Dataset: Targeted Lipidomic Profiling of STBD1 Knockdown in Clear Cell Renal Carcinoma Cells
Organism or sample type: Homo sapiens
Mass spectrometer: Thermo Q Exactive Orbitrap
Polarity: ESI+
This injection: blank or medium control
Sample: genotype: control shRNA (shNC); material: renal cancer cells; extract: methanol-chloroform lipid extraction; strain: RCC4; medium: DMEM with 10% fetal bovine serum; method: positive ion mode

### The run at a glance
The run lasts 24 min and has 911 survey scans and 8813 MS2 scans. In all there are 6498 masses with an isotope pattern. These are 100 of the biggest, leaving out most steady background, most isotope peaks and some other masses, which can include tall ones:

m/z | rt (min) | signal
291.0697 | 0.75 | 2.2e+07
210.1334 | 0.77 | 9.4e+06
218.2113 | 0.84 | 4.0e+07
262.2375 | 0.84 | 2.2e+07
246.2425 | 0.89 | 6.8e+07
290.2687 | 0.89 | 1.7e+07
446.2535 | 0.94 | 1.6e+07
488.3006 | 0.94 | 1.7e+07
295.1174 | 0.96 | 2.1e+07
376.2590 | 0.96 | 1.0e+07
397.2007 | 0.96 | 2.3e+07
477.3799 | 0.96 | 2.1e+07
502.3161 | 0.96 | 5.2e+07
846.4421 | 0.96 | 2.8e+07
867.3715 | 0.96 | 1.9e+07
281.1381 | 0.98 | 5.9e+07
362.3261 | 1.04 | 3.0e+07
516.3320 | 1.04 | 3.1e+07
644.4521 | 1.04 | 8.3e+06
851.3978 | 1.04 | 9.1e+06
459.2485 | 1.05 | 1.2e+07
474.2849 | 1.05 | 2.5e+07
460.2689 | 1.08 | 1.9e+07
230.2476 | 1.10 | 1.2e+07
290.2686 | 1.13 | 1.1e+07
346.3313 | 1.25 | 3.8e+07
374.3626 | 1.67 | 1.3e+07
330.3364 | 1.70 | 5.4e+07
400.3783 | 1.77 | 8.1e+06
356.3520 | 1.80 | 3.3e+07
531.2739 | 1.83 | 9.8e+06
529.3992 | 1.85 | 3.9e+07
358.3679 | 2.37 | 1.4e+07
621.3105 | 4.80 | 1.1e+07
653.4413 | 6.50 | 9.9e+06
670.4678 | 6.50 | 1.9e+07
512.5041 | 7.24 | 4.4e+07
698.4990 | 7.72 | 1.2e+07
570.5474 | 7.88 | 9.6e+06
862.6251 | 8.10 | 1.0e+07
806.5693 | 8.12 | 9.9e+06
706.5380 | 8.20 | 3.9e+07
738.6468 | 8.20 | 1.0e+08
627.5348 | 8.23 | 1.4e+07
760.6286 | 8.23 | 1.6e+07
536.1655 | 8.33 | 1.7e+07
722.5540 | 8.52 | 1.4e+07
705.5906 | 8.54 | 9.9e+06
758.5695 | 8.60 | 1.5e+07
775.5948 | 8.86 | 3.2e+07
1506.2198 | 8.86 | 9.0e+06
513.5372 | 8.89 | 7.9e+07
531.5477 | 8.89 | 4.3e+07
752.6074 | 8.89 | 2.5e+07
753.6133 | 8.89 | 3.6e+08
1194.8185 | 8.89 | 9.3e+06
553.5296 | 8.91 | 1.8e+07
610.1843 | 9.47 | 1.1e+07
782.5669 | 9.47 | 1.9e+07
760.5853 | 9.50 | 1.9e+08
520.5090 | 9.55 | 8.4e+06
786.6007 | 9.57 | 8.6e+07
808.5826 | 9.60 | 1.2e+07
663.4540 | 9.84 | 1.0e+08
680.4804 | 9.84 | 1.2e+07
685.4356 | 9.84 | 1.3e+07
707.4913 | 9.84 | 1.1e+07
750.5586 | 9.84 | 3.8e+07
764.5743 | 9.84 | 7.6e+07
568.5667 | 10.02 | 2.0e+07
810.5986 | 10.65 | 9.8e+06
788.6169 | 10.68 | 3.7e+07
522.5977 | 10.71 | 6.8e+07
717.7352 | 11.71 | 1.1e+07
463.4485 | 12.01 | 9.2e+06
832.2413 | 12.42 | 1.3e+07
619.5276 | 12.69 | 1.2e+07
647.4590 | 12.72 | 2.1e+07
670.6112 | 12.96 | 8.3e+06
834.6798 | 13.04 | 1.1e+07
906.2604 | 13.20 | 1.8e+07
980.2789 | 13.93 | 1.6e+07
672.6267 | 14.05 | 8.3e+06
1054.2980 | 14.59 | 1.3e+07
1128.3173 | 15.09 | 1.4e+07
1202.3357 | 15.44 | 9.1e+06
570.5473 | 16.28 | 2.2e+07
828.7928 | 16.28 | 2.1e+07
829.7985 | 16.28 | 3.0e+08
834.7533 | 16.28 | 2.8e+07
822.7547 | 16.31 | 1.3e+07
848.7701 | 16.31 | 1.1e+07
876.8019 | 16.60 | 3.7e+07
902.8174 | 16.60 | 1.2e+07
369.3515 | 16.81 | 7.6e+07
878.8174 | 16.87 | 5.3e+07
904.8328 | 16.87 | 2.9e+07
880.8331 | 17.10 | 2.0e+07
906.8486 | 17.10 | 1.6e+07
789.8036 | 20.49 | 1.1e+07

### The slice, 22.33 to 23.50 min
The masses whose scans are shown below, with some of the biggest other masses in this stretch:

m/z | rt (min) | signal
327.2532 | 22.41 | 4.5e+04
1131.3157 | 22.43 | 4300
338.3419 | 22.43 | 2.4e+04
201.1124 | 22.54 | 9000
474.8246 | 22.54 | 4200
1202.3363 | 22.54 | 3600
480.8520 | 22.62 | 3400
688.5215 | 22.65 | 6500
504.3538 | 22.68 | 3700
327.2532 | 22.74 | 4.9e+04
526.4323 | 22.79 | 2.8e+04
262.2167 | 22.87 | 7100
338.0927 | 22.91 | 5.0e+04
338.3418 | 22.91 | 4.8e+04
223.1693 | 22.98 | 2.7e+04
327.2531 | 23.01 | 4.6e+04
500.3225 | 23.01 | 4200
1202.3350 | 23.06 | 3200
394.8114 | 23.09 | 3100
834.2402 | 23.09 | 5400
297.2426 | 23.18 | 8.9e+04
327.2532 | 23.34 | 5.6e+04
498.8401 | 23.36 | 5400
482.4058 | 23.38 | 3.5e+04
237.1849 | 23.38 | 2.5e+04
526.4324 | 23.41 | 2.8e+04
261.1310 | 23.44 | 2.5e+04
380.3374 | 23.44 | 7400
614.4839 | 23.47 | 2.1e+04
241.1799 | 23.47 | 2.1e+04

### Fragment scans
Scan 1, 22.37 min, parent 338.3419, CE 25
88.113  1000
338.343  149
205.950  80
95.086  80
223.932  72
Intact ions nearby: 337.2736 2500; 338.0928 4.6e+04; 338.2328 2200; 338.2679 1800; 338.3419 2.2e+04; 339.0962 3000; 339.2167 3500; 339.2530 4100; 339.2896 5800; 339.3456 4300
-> The ion is C22H44NO+. Confidence 0.95.
Chance of each structure for C22H43NO [M+H]+: N-pentylheptadec-9-enamide, CCCCCCCC=CCCCCCCCC(=O)NCCCCC: 35% | N,N-dipentyldodec-2-enamide, CCCCCCCCCC=CC(=O)N(CCCCC)CCCCC: 3% | none of these: 62%
Peaks: 88.113: C5H14N+ | 95.086: C7H11+ | 338.343: C22H44NO+ (precursor)

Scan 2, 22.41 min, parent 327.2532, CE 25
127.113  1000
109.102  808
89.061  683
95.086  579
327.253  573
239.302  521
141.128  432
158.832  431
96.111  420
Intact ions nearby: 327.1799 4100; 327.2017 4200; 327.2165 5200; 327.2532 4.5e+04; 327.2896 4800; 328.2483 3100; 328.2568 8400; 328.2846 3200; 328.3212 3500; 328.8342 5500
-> The ion is C19H35O4+. Confidence 0.95.
Peaks: 95.086: C7H11+ | 109.102: C8H13+ | 127.113: C8H15O+ | 141.128: C9H17O+ (loss of C10H18O3) | 327.253: C19H35O4+ (precursor)

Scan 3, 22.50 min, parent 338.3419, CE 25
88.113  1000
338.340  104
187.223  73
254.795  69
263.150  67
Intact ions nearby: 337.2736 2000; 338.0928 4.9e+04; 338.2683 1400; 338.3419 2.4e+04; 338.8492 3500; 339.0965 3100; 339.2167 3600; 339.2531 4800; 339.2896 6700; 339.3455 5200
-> The ion is C22H44NO+. Confidence 0.93.
Chance of each structure for C22H43NO [M+H]+: N-pentylheptadec-9-enamide, CCCCCCCC=CCCCCCCCC(=O)NCCCCC: 35% | none of these: 65%
Peaks: 88.113: C5H14N+ | 338.340: C22H44NO+ (precursor)

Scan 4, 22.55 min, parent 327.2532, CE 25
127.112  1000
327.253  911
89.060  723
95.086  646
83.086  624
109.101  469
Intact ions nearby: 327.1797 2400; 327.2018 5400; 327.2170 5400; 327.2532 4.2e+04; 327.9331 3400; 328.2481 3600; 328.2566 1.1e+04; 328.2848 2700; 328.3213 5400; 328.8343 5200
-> The ion is C19H35O4+. Confidence 1.00.
Peaks: 83.086: C6H11+ | 95.086: C7H11+ | 109.101: C8H13+ | 127.112: C8H15O+ | 327.253: C19H35O4+ (precursor)

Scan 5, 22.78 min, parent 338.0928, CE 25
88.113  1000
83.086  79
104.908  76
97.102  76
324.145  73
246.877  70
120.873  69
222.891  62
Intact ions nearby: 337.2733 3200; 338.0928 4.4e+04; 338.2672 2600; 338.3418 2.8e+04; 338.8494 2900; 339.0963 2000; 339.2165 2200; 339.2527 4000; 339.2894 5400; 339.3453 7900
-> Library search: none. Formula: undetermined. Low-mass fragments fit 97.102 C7H13+, 88.113 C5H14N+, 83.086 C6H11+.

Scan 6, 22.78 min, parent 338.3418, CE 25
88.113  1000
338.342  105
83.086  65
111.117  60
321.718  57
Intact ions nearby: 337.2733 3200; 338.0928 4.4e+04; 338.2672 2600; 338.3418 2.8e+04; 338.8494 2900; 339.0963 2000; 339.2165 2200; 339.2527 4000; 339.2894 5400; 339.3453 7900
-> The ion is C22H44NO+. Confidence 0.99.
Chance of each structure for C22H43NO [M+H]+: N-pentylheptadec-9-enamide, CCCCCCCC=CCCCCCCCC(=O)NCCCCC: 35% | none of these: 65%
Peaks: 83.086: C6H11+ | 88.113: C5H14N+ | 111.117: C8H15+ | 338.342: C22H44NO+ (precursor)

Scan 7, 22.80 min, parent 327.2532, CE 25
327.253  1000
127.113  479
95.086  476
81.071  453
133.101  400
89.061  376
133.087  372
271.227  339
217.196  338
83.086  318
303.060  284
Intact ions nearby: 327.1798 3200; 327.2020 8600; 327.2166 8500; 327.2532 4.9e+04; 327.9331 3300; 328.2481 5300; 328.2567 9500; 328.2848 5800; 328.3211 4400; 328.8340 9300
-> Ion formula probably C19H35O4+. Confidence 0.86.
Peaks: 81.071: C6H9+ | 83.086: C6H11+ | 95.086: C7H11+ | 127.113: C8H15O+ | 217.196: C16H25+ | 327.253: C19H35O4+ (precursor)

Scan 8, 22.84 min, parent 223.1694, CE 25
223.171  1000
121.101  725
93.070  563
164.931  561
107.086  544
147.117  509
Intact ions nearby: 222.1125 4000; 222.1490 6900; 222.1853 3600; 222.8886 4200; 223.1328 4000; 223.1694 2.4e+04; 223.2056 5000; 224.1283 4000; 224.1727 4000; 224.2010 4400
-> The ion is C14H23O2+. Confidence 0.98.
Peaks: 93.070: C7H9+ (loss of C7H14O2) | 107.086: C8H11+ (loss of C6H12O2) | 121.101: C9H13+ (loss of C5H10O2) | 147.117: C11H15+ (loss of C3H8O2) | 223.171: C14H23O2+ (precursor)

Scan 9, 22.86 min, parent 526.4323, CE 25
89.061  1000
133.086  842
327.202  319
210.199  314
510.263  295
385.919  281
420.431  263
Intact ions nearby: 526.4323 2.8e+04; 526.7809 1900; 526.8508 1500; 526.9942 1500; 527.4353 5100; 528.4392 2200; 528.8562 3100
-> C27H60NO8+; most likely C27H56O8 as [M+NH4]+. No structure assigned. Confidence 0.94. Likely class: Organooxygen compounds.

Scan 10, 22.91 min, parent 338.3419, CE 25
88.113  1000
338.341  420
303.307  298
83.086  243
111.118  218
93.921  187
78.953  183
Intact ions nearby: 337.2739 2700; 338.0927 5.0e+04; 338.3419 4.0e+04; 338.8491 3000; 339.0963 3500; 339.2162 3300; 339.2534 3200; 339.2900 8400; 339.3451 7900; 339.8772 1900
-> The ion is C22H44NO+. Confidence 1.00.
Peaks: 83.086: C6H11+ | 88.113: C5H14N+ | 111.118: C8H15+ | 303.307: C22H39+ (loss of H2O + NH3) | 338.341: C22H44NO+ (precursor)

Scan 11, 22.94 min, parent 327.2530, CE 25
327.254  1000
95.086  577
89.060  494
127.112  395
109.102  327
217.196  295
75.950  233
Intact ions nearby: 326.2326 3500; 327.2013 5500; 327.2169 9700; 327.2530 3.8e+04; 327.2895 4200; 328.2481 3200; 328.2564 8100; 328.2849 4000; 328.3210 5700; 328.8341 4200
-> The ion is C19H35O4+. Confidence 1.00.
Peaks: 95.086: C7H11+ | 109.102: C8H13+ | 127.112: C8H15O+ | 217.196: C16H25+ | 327.254: C19H35O4+ (precursor)

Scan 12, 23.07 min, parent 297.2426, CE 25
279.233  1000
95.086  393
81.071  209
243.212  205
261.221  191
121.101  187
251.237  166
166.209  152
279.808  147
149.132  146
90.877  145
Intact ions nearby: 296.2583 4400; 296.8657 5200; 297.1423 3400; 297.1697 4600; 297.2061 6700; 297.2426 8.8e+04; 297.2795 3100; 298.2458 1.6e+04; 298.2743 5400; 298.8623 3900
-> The ion is C18H33O3+. Confidence 1.00.
Peaks: 81.071: C6H9+ | 95.086: C7H11+ | 121.101: C9H13+ (loss of C9H20O3) | 149.132: C11H17+ (loss of C7H16O3) | 243.212: C18H27+ (loss of 3 H2O) | 279.233: C18H31O2+ (loss of H2O)

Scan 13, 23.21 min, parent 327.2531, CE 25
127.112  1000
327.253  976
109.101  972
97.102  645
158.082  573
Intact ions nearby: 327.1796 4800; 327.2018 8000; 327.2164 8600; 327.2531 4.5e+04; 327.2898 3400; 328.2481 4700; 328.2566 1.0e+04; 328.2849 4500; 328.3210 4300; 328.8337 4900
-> The ion is C19H35O4+. Confidence 0.92.
Peaks: 97.102: C7H13+ | 109.101: C8H13+ | 127.112: C8H15O+ | 327.253: C19H35O4+ (precursor)

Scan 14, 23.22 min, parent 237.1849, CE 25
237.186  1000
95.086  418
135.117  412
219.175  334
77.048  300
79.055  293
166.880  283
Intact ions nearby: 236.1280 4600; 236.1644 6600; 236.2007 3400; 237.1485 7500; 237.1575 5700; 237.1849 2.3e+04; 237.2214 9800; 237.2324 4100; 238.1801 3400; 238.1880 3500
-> The ion is C15H25O2+. Confidence 0.98.
Peaks: 79.055: C6H7+ (loss of C9H18O2) | 95.086: C7H11+ (loss of C8H14O2) | 135.117: C10H15+ (loss of C5H10O2) | 219.175: C15H23O+ (loss of H2O) | 237.186: C15H25O2+ (precursor)

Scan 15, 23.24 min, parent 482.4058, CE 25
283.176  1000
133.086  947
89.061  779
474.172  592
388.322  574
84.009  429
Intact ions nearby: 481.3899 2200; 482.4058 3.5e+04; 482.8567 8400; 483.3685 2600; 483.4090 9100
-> The ion is C25H56NO7+. Confidence 1.00. Likely class: Organooxygen compounds.
Peaks: 283.176: C12H27O7+ (loss of C13H29N)

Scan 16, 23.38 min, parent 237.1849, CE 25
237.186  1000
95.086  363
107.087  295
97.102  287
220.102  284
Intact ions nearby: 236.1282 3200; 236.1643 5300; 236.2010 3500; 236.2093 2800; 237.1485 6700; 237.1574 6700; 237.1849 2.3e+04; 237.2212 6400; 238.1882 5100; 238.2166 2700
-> The ion is C15H25O2+. Confidence 1.00.
Chance of each structure for C15H24O2 [M+H]+: Latia luciferin, CC(=COC=O)CCC1=C(C)CCCC1(C)C: 24% | none of these: 76%
Peaks: 95.086: C7H11+ (loss of C8H14O2) | 97.102: C7H13+ (loss of C8H12O2) | 107.087: C8H11+ (loss of C7H14O2) | 237.186: C15H25O2+ (precursor)

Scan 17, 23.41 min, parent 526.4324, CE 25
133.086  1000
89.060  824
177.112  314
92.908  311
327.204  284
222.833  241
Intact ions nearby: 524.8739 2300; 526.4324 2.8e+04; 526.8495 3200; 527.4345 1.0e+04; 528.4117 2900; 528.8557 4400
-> C27H60NO8+; most likely C27H56O8 as [M+NH4]+. No structure assigned. Confidence 0.96. Likely class: Organooxygen compounds.
Chance of each structure for C27H56O8 [M+NH4]+: CCCCCCCCCCCCCOCCOCCOCCOCCOCCOCCOCCO: 19% | CCCCCCCCCCCC(C)OCCOCCOCCOCCOCCOCCOCCO (in silico): 10% | none of these: 71%

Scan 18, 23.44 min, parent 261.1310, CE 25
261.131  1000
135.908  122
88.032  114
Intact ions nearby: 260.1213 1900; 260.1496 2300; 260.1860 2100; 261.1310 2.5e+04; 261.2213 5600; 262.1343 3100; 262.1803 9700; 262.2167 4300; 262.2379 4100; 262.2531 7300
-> Ion formula probably C10H22NaO6+. This ion alone may not settle the call.

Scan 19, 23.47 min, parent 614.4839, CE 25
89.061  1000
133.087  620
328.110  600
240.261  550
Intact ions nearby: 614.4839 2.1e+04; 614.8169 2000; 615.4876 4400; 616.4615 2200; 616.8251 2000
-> Tentatively CCCCCCCCCCCCCOCCOCCOCCOCCOCCOCCOCCOCCOCCO or a related isomer (C31H64O10, [M+NH4]+). Confidence 0.51.
Chance of each structure for C31H64O10 [M+NH4]+: CCCCCCCCCCCCCOCCOCCOCCOCCOCCOCCOCCOCCOCCO: 35% | none of these: 65%
Peaks: 89.061: C4H9O2+ | 133.087: C6H13O3+

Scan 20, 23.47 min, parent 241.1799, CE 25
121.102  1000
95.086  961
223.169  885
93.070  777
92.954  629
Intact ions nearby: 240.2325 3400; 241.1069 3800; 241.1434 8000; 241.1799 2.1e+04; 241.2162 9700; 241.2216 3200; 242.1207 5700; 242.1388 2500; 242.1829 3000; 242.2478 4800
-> The ion is C14H25O3+. Confidence 0.97.
Chance of each structure for C14H24O3 [M+H]+: CC(C)(O)CCCC1=CCC(C)(C(=O)O)CC1: 12% | none of these: 88%
Peaks: 93.070: C7H9+ (loss of C7H16O3) | 95.086: C7H11+ (loss of C7H14O3) | 121.102: C9H13+ (loss of C5H12O3)

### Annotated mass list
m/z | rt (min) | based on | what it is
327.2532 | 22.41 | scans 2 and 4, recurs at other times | C19H35O4+ (perhaps background, or a peak's tail)
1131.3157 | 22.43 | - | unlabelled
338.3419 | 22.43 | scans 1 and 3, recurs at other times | C22H44NO+ (perhaps background, or a peak's tail)
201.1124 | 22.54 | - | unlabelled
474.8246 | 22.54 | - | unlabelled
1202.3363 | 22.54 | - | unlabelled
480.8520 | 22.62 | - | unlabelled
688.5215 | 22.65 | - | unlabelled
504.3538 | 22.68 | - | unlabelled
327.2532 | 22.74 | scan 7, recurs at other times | tentatively C19H35O4+ (perhaps background, or a peak's tail)
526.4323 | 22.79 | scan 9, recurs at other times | probably C27H56O8 [M+NH4]+ (perhaps background, or a peak's tail)
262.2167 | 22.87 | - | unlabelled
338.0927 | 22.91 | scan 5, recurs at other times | unlabelled (perhaps background, or a peak's tail)
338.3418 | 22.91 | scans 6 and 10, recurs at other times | C22H44NO+ (perhaps background, or a peak's tail)
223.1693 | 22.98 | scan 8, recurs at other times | C14H23O2+ (perhaps background, or a peak's tail)
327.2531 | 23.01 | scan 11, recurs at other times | C19H35O4+ (perhaps background, or a peak's tail)
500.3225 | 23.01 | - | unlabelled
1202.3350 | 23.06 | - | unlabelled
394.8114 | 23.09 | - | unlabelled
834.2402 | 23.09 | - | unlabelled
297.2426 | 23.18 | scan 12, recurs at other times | C18H33O3+ (perhaps background, or a peak's tail)
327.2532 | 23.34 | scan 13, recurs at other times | C19H35O4+ (perhaps background, or a peak's tail)
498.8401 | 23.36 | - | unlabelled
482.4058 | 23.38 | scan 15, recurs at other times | C25H56NO7+ (perhaps background, or a peak's tail)
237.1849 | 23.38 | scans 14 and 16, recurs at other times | C15H25O2+ (perhaps background, or a peak's tail)
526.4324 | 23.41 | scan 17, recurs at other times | probably C27H56O8 [M+NH4]+ (perhaps background, or a peak's tail)
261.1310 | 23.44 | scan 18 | tentatively C10H22NaO6+
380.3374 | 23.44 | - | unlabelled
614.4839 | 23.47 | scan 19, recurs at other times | tentatively CCCCCCCCCCCCCOCCOCCOCCOCCOCCOCCOCCOCCOCCO or an isomer, C31H64O10 [M+NH4]+, usually a lab contaminant (perhaps background, or a peak's tail)
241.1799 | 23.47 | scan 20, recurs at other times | C14H25O3+ (perhaps background, or a peak's tail)